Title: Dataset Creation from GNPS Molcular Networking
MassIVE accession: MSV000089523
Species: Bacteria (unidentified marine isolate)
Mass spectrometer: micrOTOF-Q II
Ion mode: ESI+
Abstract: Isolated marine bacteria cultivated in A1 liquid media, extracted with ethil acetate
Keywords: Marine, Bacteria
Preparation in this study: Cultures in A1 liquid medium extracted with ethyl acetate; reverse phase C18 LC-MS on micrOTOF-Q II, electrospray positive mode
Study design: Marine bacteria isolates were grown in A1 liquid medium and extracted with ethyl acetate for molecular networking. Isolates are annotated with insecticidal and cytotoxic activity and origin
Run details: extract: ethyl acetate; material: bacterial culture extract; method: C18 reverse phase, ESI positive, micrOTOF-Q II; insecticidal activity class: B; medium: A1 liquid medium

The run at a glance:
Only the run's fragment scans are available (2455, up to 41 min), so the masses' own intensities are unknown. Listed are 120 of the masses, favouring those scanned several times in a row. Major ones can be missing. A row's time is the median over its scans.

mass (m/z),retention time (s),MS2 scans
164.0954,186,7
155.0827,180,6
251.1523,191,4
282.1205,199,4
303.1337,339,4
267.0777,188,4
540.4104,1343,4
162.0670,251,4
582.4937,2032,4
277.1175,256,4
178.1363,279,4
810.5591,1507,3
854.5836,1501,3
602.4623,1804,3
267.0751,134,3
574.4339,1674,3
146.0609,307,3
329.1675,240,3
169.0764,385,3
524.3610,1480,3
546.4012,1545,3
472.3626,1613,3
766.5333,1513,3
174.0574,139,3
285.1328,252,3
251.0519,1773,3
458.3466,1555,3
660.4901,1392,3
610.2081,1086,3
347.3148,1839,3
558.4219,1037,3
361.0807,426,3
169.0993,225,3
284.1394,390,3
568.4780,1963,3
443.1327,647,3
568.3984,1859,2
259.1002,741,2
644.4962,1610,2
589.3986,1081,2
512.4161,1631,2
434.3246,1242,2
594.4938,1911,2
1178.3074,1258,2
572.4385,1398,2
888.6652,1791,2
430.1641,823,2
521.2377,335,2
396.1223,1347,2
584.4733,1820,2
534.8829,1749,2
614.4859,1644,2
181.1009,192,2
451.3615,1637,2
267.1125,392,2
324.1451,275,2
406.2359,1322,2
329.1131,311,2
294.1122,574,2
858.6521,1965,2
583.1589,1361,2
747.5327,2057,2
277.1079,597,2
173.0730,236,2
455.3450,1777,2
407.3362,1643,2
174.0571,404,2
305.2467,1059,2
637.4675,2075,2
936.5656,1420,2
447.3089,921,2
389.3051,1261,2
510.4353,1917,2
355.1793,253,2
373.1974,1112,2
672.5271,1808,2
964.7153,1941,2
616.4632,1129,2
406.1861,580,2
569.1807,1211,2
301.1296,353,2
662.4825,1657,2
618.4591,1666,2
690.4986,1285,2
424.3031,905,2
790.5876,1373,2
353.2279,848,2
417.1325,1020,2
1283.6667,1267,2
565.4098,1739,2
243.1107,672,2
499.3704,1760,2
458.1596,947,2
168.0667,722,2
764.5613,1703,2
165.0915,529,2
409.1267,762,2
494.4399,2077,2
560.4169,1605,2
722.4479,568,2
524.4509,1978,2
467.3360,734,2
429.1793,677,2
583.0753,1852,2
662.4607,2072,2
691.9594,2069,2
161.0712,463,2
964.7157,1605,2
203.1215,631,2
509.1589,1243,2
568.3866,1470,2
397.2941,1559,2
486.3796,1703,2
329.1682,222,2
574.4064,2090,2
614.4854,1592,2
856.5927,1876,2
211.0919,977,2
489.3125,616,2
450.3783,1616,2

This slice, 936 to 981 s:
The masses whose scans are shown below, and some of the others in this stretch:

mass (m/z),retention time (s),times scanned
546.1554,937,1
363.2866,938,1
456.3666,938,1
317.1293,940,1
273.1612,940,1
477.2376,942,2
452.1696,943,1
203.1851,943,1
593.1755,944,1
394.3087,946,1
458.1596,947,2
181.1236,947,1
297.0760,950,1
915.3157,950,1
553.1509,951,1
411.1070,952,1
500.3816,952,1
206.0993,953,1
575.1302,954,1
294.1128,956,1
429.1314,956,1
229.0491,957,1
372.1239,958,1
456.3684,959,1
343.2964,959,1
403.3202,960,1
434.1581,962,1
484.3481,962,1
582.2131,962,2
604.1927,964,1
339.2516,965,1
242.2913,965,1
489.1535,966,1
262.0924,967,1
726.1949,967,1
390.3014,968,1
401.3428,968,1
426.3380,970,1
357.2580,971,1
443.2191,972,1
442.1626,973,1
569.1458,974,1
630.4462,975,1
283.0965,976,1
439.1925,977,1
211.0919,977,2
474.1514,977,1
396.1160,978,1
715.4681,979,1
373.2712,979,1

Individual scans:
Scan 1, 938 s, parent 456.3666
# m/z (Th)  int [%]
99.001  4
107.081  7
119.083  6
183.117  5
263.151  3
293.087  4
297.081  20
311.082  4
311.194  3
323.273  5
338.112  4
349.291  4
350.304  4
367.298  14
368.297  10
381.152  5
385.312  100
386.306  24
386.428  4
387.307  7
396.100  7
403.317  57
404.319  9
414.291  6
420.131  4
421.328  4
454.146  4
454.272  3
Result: The ion is C26H50NO5+. Estimated probability 0.99.
Assigned peaks:
- 183.117 C14H15+
- 323.273 C24H35+
- 350.304 C22H40NO2+
- 367.298 C26H39O+
- 385.312 C26H41O2+
- 386.306 C25H40NO2+
- 403.317 C26H43O3+ (2 H2O + NH3 lost)

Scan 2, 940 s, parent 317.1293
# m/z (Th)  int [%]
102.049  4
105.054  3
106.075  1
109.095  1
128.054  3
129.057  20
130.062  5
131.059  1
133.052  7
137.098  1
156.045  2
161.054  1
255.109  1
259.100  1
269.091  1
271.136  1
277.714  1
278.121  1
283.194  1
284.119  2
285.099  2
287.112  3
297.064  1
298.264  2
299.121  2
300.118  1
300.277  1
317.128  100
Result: Neutral losses: CH4O to 285.099. Fragments with one fitting formula: 105.054 C4H9O3+. No confident formula. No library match.

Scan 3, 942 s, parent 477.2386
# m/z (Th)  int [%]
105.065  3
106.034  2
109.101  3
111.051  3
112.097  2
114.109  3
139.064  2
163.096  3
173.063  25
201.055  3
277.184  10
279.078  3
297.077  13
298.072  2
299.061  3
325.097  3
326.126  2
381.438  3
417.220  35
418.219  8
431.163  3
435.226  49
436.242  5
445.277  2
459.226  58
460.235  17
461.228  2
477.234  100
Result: Neutral losses: H2O to 459.226, C2H2O to 435.226. Candidate ion formulas, none certain: C20H37N4O7S+ 0.10; C25H37N2O5S+ 0.08. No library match.

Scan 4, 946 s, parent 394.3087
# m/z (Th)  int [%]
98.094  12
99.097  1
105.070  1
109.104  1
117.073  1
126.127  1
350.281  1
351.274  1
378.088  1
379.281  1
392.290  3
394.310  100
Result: The ion is C27H40NO+.

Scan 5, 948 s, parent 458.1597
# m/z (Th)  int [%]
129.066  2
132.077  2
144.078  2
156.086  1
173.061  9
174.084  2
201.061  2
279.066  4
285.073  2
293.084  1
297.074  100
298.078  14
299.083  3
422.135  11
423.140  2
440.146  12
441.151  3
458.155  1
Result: Neutral losses: H2O to 440.146, 2 H2O to 422.135. Candidate ion formulas, none certain: C19H28N3O8S+ 0.13. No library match.

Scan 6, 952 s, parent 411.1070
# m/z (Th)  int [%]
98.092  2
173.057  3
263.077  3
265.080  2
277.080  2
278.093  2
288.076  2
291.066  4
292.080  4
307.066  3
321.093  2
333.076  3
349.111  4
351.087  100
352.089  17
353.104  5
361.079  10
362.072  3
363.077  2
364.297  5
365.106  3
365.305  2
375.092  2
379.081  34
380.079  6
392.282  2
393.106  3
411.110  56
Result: Neutral losses: CH4O to 379.081, C2H4O2 to 351.087. Candidate ion formulas, none certain: C19H19F3N2O3P+ 0.19. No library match.

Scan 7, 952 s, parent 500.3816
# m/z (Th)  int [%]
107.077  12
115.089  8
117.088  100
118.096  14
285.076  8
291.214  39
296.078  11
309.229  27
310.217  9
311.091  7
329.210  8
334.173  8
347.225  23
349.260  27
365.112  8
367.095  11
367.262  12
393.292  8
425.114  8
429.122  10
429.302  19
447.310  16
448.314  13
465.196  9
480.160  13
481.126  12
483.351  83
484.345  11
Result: Neutral losses: NH3 to 483.351. Fragments with one fitting formula: 118.096 C4H12N3O+. Candidate ion formulas, none certain: C25H50N5O5+ 0.27. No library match.

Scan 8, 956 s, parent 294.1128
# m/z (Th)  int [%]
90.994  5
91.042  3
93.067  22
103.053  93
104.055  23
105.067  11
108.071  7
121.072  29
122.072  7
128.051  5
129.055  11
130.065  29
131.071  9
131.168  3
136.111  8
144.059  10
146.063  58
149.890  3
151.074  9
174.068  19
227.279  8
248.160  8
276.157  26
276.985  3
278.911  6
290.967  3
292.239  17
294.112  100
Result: Ion formula probably C18H16NO3+.

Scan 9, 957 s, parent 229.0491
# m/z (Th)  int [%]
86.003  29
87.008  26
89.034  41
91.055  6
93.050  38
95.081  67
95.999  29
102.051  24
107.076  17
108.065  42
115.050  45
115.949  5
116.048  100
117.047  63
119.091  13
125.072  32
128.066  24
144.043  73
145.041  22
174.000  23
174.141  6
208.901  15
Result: Fragments with one fitting formula: 125.072 C6H9N2O+, 87.008 C3H3O3+. No confident formula. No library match.

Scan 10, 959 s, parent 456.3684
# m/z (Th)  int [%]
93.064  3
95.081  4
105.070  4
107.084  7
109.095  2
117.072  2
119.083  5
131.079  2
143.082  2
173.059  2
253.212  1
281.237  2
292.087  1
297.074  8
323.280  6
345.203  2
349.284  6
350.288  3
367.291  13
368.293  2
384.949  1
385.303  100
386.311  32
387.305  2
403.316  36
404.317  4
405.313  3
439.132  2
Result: C26H50NO5+; most likely C26H46O5 as [M+NH4]+. No structure assigned. Much of the strong signal is not assigned to this ion.

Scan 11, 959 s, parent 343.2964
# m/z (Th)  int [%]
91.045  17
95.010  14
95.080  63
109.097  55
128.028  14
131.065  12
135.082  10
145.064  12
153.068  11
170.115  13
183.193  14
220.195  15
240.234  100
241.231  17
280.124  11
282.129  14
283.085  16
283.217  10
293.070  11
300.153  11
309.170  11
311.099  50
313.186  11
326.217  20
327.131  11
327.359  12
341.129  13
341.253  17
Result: Ion formula probably C19H39N2O3+. Much of the strong signal is not assigned to this ion.

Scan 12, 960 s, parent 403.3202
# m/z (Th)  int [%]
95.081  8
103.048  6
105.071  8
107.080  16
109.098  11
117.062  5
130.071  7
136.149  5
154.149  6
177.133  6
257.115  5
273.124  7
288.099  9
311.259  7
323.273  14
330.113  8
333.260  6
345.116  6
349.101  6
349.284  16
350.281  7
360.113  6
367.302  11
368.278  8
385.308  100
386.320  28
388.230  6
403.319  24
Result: Elutes with scan 10, and the two masses fit one molecule, C26H46O5, as [M+NH4]+ there and [M+H-2H2O]+ here. So this ion is probably C26H43O3+.
Assigned peaks:
- 105.071 C8H9+
- 311.259 C19H35O3+ (C7H8 lost)
- 323.273 C24H35+
- 349.284 C26H37+ (3 H2O lost)
- 367.302 C26H39O+ (2 H2O lost)
- 385.308 C26H41O2+ (H2O lost)
- 403.319 precursor

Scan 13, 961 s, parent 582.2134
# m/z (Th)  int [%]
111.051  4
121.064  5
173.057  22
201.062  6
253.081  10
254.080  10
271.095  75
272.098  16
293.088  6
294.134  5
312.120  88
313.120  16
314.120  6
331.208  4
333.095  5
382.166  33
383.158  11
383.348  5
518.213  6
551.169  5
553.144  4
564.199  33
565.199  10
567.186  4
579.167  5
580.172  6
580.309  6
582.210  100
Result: Neutral losses: H2O to 564.199. Candidate ion formulas, none certain: C27H37NO11P+ 0.74; C22H36N3O15+ 0.17. If right, neutral C27H36NO11P, [M+H]+. Assuming C27H37NO11P+: fragments: 564.199 C27H35NO10P+, 551.169 C26H32O11P+, 331.208 C17H31O6+, 314.120 C14H20NO7+, 294.134 C15H20NO5+, 254.080 C15H12NO3+, 253.081 C9H18O6P+, 121.064 C8H9O+. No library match.

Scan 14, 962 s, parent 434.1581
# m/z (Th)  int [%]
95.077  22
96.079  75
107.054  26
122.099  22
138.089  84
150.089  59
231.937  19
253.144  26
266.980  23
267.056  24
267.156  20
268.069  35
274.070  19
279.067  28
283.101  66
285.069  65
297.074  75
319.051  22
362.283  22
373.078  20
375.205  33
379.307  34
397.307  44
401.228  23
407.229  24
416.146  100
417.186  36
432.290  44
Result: Neutral losses: H2O to 416.146. Candidate ion formulas, none certain: C17H28N3O8S+ 0.11. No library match.

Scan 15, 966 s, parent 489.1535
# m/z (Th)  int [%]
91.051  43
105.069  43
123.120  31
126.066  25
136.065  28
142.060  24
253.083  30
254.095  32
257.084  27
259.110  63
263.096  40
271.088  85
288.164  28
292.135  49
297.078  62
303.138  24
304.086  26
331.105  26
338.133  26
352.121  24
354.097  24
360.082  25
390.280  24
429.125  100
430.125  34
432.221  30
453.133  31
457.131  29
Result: Neutral losses: 2 H2O to 453.133. No confident formula. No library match.

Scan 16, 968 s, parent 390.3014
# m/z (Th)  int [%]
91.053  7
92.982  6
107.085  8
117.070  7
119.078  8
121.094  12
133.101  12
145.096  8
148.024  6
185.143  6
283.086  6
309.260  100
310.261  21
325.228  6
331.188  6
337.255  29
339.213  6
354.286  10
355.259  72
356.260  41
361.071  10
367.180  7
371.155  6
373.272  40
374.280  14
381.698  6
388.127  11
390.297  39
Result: Neutral losses: NH3 to 373.272. Fragments with one fitting formula: 133.101 C10H13+, 107.085 C8H11+. No confident formula. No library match.

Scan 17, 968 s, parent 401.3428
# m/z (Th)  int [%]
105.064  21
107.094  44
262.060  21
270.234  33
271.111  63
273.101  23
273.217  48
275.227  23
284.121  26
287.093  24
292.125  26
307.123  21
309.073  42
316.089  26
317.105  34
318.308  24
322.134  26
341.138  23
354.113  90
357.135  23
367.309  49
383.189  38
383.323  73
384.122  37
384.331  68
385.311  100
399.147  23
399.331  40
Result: Ion formula probably C27H45O2+. Much of the strong signal is not assigned to this ion.

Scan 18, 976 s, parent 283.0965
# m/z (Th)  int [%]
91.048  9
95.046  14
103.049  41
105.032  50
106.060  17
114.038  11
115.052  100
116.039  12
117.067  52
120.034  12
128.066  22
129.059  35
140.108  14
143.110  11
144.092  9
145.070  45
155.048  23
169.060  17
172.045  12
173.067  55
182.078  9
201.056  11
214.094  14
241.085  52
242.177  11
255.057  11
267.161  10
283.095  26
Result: Neutral losses: C2H2O to 241.085. Fragments with one fitting formula: 103.049 C3H7N2O2+. No confident formula. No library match.

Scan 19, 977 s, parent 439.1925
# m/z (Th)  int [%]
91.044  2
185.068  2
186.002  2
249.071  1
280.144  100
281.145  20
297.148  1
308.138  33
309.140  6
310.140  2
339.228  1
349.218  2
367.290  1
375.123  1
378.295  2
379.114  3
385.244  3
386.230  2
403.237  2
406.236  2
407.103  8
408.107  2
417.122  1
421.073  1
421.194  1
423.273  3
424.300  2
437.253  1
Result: C23H27N4O5+; most likely C23H26N4O5 as [M+H]+. No structure assigned. Estimated probability 0.90.
Assigned peaks:
- 280.144 C17H18N3O+
- 308.138 C18H18N3O2+

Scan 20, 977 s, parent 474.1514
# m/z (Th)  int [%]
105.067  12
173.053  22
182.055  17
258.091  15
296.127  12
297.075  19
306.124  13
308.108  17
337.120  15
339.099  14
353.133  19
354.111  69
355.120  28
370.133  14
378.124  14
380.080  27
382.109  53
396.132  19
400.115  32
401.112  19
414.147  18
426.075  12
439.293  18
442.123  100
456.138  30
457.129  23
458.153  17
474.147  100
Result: Neutral losses: H2O to 456.138, CH4O to 442.123. Fragments with one fitting formula: 173.053 C6H9N2O4+. Candidate ion formulas, none certain: C19H28N3O9S+ 0.35. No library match.

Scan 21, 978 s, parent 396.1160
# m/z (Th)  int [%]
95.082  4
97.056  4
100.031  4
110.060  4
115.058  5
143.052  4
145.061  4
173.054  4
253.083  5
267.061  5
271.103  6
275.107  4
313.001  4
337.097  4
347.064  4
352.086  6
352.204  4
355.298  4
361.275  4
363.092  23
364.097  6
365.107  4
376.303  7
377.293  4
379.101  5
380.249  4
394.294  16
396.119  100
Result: No confident formula. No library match.

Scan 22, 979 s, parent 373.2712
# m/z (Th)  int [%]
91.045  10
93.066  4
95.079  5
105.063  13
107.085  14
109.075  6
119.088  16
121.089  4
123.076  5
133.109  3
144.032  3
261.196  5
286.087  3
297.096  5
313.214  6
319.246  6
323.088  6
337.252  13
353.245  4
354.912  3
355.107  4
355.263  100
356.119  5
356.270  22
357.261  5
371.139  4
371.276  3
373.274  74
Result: Ion formula probably C24H37O3+. Estimated probability 0.59.
Assigned peaks:
- 107.085 C8H11+
- 313.214 C21H29O2+ (C3H8O lost)
- 337.252 C24H33O+ (2 H2O lost)
- 355.263 C24H35O2+ (H2O lost)
- 373.274 precursor

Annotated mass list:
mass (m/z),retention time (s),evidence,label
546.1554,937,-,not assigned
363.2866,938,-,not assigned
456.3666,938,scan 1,C26H50NO5+
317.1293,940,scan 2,not assigned
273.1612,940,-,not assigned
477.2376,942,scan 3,not assigned
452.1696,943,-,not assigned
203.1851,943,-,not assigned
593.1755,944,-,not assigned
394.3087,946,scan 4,probably C27H40NO+
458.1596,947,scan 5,not assigned
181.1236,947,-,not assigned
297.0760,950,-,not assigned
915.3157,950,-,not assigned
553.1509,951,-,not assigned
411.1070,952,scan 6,not assigned
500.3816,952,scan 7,not assigned
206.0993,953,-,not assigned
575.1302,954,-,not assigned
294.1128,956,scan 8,tentatively C18H16NO3+
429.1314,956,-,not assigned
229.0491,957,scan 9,not assigned
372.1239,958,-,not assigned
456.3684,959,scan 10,probably C26H46O5 [M+NH4]+ (the spectrum may be mixed)
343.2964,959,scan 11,tentatively C19H39N2O3+ (the spectrum may be mixed)
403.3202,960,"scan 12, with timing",probably [M+H-2H2O]+ of the molecule that gives 456.3684 (C26H46O5)
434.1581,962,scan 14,not assigned
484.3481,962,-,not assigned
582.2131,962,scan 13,not assigned
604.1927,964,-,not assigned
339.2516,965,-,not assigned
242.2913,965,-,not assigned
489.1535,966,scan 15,not assigned
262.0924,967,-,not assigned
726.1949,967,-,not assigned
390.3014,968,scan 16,not assigned
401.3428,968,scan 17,tentatively C27H45O2+ (the spectrum may be mixed)
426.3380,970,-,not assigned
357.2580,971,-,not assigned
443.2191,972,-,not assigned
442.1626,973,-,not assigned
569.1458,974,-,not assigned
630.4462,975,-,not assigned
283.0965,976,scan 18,not assigned
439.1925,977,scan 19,probably C23H26N4O5 [M+H]+
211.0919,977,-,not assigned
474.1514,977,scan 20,not assigned
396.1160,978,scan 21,not assigned
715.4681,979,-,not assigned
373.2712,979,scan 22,tentatively C24H37O3+

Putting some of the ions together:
- At 959 s, 2 masses probably come from one molecule, C26H46O5: 456.3684 [M+NH4]+ and 403.3202 [M+H-2H2O]+.